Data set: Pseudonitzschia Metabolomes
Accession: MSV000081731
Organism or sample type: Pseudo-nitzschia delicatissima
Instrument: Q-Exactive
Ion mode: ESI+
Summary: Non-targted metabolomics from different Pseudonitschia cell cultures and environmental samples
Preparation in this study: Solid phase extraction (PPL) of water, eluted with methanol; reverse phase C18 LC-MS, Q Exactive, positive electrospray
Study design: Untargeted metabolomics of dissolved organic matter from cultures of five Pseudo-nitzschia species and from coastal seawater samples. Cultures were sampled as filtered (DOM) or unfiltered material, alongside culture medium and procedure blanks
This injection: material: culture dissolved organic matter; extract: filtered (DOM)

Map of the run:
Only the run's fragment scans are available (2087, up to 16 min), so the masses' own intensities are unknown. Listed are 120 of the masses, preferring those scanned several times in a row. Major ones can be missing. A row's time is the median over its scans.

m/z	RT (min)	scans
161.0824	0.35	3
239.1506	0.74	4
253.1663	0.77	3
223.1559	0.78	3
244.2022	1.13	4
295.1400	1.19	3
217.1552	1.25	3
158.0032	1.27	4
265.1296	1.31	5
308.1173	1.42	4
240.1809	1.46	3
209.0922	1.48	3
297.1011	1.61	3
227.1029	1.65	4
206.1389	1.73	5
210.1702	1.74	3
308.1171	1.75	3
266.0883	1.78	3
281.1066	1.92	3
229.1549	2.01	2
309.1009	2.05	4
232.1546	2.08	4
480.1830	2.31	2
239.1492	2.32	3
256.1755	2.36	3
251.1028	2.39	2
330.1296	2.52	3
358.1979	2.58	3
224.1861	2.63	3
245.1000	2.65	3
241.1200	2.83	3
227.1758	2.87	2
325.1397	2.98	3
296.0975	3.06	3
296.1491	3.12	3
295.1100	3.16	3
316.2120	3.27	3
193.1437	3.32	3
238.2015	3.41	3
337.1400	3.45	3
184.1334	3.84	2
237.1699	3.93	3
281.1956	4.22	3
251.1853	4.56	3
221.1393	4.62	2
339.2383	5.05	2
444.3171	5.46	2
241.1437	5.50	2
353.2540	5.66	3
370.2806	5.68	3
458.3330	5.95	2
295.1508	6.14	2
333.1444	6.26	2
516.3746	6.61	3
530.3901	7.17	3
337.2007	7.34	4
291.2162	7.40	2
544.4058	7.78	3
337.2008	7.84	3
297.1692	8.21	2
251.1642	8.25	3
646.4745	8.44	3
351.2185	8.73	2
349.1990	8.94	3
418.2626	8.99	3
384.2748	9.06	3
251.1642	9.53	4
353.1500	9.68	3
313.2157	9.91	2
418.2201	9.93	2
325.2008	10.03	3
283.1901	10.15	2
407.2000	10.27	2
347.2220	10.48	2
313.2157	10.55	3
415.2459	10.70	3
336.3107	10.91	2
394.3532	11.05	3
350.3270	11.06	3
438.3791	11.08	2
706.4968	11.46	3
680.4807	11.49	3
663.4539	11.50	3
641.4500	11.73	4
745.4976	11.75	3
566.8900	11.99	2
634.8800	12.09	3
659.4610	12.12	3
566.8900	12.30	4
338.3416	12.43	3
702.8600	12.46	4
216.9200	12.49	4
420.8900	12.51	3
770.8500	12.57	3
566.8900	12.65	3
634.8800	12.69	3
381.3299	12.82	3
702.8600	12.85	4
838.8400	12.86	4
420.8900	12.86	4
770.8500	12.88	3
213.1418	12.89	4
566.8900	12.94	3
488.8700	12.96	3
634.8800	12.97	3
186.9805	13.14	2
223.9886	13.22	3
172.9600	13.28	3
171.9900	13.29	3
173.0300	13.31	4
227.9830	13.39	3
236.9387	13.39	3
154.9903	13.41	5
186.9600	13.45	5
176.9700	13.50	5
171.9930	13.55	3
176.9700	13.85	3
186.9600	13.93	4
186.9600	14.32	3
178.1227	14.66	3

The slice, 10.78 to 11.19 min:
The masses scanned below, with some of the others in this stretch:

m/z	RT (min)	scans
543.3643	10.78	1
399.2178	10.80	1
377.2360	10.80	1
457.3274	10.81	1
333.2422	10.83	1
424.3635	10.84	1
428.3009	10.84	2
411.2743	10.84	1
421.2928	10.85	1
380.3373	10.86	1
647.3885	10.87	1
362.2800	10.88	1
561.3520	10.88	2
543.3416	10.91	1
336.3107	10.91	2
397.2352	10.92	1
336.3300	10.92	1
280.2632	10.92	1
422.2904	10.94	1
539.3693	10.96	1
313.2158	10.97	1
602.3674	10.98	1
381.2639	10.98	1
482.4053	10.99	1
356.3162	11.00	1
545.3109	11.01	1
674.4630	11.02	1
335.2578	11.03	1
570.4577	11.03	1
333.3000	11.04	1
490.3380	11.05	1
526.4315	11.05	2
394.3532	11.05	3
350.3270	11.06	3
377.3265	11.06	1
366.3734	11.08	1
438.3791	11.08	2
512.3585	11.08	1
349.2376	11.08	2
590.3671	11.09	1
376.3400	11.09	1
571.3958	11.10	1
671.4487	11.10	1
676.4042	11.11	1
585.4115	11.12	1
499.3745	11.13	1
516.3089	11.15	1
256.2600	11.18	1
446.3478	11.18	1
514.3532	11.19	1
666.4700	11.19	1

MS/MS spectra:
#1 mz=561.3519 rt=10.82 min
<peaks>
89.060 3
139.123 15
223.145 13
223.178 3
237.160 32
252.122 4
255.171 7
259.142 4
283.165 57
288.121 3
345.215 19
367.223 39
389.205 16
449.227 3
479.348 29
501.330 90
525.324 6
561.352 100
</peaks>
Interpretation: Neutral losses: C2H4O2 to 501.330. Tentative composition C29H50N2NaO7+. This ion alone may not settle the call. Estimated probability 0.73.

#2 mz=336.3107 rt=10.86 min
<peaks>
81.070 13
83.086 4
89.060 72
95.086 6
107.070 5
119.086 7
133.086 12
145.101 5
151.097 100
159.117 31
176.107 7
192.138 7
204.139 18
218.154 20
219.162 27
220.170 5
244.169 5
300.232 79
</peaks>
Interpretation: Likely Triethylene Glycol Monododecyl Ether, CCCCCCCCCCCCOCCOCCOCCO or a close isomer (C18H38O4, [M+NH4]+). Estimated probability 0.75. Class: Organooxygen compounds.
Possible structures for C18H38O4 [M+NH4]+ (probability): Triethylene Glycol Monododecyl Ether, CCCCCCCCCCCCOCCOCCOCCO 0.43 | other 0.57

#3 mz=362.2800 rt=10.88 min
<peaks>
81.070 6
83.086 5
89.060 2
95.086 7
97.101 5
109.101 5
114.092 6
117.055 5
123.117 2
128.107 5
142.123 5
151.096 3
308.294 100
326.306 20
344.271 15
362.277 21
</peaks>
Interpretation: By mass alone: 128.107 C7H14NO+, 114.092 C6H12NO+, 109.101 C8H13+, 95.086 C7H11+, 81.070 C6H9+. No confident formula. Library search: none.

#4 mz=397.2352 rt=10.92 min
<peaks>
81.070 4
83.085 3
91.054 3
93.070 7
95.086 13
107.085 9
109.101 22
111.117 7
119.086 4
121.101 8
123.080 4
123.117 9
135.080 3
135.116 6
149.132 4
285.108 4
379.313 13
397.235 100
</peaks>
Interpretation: Assigned ions: 109.101 C8H13+, 107.085 C8H11+, 95.086 C7H11+. Tentative composition C23H34NaO4+. Estimated probability 0.58.

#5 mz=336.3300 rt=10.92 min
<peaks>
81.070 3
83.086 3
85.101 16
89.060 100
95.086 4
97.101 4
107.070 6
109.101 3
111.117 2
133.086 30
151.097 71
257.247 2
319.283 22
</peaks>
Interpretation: By mass alone: 133.086 C6H13O3+, 107.070 C4H11O3+, 89.060 C4H9O2+, 85.101 C6H13+. Possible markers: 133.086 (polyethylene glycol unit), 89.060 (polyethylene glycol unit). No confident formula. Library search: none.

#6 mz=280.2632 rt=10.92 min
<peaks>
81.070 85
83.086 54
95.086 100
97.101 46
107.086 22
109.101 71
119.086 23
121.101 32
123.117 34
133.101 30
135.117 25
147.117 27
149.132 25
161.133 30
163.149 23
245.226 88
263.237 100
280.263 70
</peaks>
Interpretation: The ion is C18H34NO+. Estimated probability 0.99.

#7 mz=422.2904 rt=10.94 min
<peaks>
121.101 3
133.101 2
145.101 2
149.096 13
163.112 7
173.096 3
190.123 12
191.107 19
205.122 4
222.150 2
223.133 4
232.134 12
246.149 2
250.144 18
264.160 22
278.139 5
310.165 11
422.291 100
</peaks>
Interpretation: Tentative composition C24H40NO5+. Estimated probability 0.79.

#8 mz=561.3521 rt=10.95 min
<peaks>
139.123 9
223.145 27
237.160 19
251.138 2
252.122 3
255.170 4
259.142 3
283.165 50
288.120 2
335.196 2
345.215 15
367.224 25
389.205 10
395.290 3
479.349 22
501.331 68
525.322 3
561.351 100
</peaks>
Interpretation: Neutral losses: C2H4O2 to 501.331. Likely formula C29H50N2O7 ([M+Na]+, ion C29H50N2NaO7+). This ion alone may not settle the call. Estimated probability 0.71.

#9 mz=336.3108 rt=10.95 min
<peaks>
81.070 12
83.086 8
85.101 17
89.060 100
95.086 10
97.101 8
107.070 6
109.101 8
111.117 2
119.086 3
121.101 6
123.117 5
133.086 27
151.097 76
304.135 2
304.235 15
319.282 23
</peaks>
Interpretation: Assigned ions: 151.097 C6H15O4+, 85.101 C6H13+. Likely Triethylene Glycol Monododecyl Ether, CCCCCCCCCCCCOCCOCCOCCO or a close isomer (C18H38O4, [M+NH4]+). Estimated probability 0.70. Class: Organooxygen compounds.

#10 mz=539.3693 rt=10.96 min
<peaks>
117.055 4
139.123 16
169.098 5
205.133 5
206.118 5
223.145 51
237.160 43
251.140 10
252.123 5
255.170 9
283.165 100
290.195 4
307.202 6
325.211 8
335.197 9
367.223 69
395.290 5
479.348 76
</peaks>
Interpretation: Comes out with scan 8, and the two masses fit one molecule, C29H50N2O7, as [M+Na]+ there and [M+H]+ here. The ion is then C29H51N2O7+.

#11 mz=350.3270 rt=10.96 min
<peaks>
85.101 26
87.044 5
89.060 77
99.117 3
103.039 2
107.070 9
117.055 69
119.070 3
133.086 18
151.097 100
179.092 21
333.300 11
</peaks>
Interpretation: Likely formula C19H40O4 ([M+NH4]+, ion C19H44NO4+). Estimated probability 0.99.
Possible structures for C19H40O4 [M+NH4]+ (probability): 2-[2-(2-tridecoxyethoxy)ethoxy]ethanol, CCCCCCCCCCCCCOCCOCCOCCO 0.48 | other 0.52

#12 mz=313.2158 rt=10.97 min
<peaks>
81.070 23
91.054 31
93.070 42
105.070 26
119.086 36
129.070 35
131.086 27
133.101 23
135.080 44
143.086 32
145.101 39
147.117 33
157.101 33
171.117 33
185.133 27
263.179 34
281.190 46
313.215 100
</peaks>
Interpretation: Assigned product ions: 281.190 C20H25O+, 145.101 C11H13+, 135.080 C9H11O+, 93.070 C7H9+. The ion is C21H29O2+. Estimated probability 1.00.

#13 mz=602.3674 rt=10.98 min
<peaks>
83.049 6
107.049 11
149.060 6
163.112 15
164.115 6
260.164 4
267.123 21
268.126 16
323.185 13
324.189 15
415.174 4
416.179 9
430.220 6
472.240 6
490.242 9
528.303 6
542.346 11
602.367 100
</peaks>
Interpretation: Neutral losses: C2H4O2 to 542.346. By mass alone: 163.112 C11H15O+, 107.049 C7H7O+, 83.049 C5H7O+. No confident formula. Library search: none.

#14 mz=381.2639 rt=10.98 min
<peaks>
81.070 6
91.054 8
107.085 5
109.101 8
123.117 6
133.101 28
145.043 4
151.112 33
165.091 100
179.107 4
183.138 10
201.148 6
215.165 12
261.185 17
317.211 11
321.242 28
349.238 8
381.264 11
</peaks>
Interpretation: Neutral losses: C2H4O2 to 321.242. Tentative composition C22H37O5+. Estimated probability 0.84.

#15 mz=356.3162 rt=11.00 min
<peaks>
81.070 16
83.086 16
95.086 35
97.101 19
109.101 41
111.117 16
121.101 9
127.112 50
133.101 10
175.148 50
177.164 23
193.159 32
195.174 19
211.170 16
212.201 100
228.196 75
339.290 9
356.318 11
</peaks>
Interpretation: The ion is C21H42NO3+. Estimated probability 0.94.

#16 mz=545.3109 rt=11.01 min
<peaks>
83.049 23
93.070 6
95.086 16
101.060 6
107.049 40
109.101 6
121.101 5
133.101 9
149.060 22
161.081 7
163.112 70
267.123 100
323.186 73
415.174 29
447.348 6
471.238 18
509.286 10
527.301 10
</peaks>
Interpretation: The ion is C31H45O8+. Estimated probability 1.00. Class: Benzene and substituted derivatives.

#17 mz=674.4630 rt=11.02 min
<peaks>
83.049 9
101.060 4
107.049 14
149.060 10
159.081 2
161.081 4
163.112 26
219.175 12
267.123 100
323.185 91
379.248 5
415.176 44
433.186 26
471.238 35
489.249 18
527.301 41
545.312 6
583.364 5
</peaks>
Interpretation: Assigned product ions: 489.249 C27H37O8+, 433.186 C23H29O8+, 323.185 C18H27O5+, 267.123 C14H19O5+, 163.112 C11H15O+, 107.049 C7H7O+. [M+NH4]+ of C39H60O8, probably CC(C)(C)c1cc(CCC(=O)OCC(CO)(CO)COC(=O)CCc2cc(C(C)(C)C)c(O)c(C(C)(C)C)c2)cc(C(C)(C)C)c1O. Estimated probability 0.77. Class: Benzene and substituted derivatives.
Possible structures for C39H60O8 [M+NH4]+ (probability): CC(C)(C)c1cc(CCC(=O)OCC(CO)(CO)COC(=O)CCc2cc(C(C)(C)C)c(O)c(C(C)(C)C)c2)cc(C(C)(C)C)c1O 0.77 | other 0.23

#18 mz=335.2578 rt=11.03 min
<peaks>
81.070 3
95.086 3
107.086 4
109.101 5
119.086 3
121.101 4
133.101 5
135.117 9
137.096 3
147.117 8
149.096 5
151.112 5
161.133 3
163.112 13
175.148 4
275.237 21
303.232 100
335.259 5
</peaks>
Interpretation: Peaks explained: 303.232 C20H31O2+, 275.237 C19H31O+, 163.112 C11H15O+. Likely formula C21H34O3 ([M+H]+, ion C21H35O3+). Estimated probability 0.90.

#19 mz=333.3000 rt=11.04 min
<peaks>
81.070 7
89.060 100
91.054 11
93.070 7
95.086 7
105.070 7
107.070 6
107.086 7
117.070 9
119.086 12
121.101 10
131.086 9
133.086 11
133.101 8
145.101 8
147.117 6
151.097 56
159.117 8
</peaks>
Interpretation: Appears at about the same time as scan 11, and the two masses fit one molecule, C19H40O4, as [M+NH4]+ there and [M+H]+ here. That would make the ion C19H41O4+.
Possible structures for C19H40O4 [M+H]+ (probability): 2-[2-(2-tridecoxyethoxy)ethoxy]ethanol, CCCCCCCCCCCCCOCCOCCOCCO 0.51 | other 0.49

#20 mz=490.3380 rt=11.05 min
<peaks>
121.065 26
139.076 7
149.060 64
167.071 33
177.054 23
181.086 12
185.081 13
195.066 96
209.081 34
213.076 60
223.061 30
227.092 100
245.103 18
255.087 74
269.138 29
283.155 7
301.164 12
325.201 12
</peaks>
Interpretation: Tentative composition C25H48NO8+. A better scan would help confirm this. Estimated probability 0.80.

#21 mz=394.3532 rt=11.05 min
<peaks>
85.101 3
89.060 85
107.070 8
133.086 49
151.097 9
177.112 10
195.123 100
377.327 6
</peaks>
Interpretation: Likely formula C21H44O5 ([M+NH4]+, ion C21H48NO5+). Estimated probability 0.98.
Possible structures for C21H44O5 [M+NH4]+ (probability): 2-[2-[2-(2-tridecoxyethoxy)ethoxy]ethoxy]ethanol, CCCCCCCCCCCCCOCCOCCOCCOCCO 0.13 | 2-[2-[2-(2-tridecan-7-yloxyethoxy)ethoxy]ethoxy]ethanol, CCCCCCC(CCCCCC)OCCOCCOCCOCCO 0.06 | CCCCCCCCCCCC(C)OCCOCCOCCOCCO (in silico) 0.04 | other 0.77

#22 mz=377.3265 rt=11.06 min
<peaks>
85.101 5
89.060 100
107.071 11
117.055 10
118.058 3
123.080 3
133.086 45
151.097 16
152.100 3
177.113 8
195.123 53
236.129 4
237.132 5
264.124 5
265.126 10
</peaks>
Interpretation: Appears at about the same time as scan 21, and the two masses fit one molecule, C21H44O5, as [M+NH4]+ there and [M+H]+ here. That would make the ion C21H45O5+.
Possible structures for C21H44O5 [M+H]+ (probability): 2-[2-[2-(2-tridecoxyethoxy)ethoxy]ethoxy]ethanol, CCCCCCCCCCCCCOCCOCCOCCOCCO 0.46 | 2-[2-[2-[2-(11-methyldodecoxy)ethoxy]ethoxy]ethoxy]ethanol, CC(C)CCCCCCCCCCOCCOCCOCCOCCO 0.03 | other 0.51

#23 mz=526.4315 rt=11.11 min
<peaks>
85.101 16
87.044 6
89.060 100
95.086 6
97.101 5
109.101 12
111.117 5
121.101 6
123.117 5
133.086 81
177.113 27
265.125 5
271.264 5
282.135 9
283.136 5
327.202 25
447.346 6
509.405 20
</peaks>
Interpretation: Assigned product ions: 509.405 C27H57O8+, 327.202 C14H31O8+, 85.101 C6H13+. Likely formula C27H56O8 ([M+NH4]+, ion C27H60NO8+). Estimated probability 0.91.
Possible structures for C27H56O8 [M+NH4]+ (probability): CCCCCCCCCCCCCOCCOCCOCCOCCOCCOCCOCCO 0.19 | CCCCCCCCCCCC(C)OCCOCCOCCOCCOCCOCCOCCO (in silico) 0.10 | other 0.71

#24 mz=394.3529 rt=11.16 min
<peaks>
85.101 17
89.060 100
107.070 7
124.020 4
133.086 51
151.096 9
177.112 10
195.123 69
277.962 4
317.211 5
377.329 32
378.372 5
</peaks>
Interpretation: Assigned ions: 195.123 C8H19O5+, 151.096 C6H15O4+, 107.070 C4H11O3+, 85.101 C6H13+. Likely formula C21H44O5 ([M+NH4]+, ion C21H48NO5+). Estimated probability 0.96.
Possible structures for C21H44O5 [M+NH4]+ (probability): 2-[2-[2-(2-tridecoxyethoxy)ethoxy]ethoxy]ethanol, CCCCCCCCCCCCCOCCOCCOCCOCCO 0.13 | 2-[2-[2-(2-tridecan-7-yloxyethoxy)ethoxy]ethoxy]ethanol, CCCCCCC(CCCCCC)OCCOCCOCCOCCO 0.06 | CCCCCCCCCCCC(C)OCCOCCOCCOCCO (in silico) 0.04 | other 0.77

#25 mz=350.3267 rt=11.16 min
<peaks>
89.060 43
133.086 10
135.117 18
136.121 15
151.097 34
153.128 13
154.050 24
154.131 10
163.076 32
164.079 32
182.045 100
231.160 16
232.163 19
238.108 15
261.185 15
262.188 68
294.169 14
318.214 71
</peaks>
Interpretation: Likely formula C19H40O4 ([M+NH4]+, ion C19H44NO4+).

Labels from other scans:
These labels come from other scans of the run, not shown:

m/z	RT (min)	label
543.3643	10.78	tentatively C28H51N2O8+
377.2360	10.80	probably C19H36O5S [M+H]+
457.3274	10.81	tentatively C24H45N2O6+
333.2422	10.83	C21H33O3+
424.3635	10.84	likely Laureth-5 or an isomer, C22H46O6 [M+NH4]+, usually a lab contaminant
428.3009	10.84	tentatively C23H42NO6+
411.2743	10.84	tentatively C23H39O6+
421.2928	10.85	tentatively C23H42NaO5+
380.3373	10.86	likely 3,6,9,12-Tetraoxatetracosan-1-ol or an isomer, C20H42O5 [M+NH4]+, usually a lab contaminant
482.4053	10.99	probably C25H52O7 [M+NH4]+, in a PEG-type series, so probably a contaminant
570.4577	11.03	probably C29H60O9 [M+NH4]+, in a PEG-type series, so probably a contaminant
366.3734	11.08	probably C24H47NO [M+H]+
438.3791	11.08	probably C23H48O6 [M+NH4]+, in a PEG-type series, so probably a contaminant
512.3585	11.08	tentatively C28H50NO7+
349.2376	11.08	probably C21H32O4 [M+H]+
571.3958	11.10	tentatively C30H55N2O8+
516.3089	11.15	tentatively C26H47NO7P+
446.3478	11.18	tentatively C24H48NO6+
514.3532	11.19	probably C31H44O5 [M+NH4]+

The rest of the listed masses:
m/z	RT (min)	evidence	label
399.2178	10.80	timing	probably [M+Na]+ of the molecule that gives 377.2360 (C19H36O5S)
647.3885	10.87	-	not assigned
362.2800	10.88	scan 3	not assigned
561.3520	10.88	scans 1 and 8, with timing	probably [M+Na]+ of the molecule that gives 539.3693 (C29H50N2O7)
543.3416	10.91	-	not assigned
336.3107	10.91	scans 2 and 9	likely Triethylene Glycol Monododecyl Ether or an isomer, C18H38O4 [M+NH4]+, usually a lab contaminant
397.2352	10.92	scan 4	tentatively C23H34NaO4+
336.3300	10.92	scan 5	not assigned
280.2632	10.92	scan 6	C18H34NO+
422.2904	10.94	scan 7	tentatively C24H40NO5+
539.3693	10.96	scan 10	probably C29H50N2O7 [M+H]+
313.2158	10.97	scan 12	C21H29O2+
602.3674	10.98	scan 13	not assigned
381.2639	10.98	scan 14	tentatively C22H37O5+
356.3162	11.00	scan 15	C21H42NO3+
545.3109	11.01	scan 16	C31H45O8+
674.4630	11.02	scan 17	likely CC(C)(C)c1cc(CCC(=O)OCC(CO)(CO)COC(=O)CCc2cc(C(C)(C)C)c(O)c(C(C)(C)C)c2)cc(C(C)(C)C)c1O, C39H60O8 [M+NH4]+, usually a lab contaminant
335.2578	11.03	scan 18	probably C21H34O3 [M+H]+
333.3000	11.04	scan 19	probably C19H40O4 [M+H]+
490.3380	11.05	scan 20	tentatively C25H48NO8+
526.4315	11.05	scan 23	probably C27H56O8 [M+NH4]+, in a PEG-type series, so probably a contaminant
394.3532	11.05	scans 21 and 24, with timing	probably [M+NH4]+ of the molecule that gives 377.3265 (C21H44O5)
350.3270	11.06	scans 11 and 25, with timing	probably [M+NH4]+ of the molecule that gives 333.3000 (C19H40O4)
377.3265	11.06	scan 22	probably C21H44O5 [M+H]+
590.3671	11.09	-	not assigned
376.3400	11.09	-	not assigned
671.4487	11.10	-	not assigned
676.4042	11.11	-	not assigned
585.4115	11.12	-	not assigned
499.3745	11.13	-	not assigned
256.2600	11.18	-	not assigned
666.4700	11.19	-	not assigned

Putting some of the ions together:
- At 10.80 min, 2 masses probably come from one molecule, C19H36O5S: 377.2360 [M+H]+ and 399.2178 [M+Na]+.
- At 10.96 min, 2 masses probably come from one molecule, C29H50N2O7: 539.3693 [M+H]+ and 561.3520 [M+Na]+.
- At 11.04 min, 2 masses probably come from one molecule, C19H40O4: 333.3000 [M+H]+ and 350.3270 [M+NH4]+.
- At 11.06 min, 2 masses probably come from one molecule, C21H44O5: 377.3265 [M+H]+ and 394.3532 [M+NH4]+.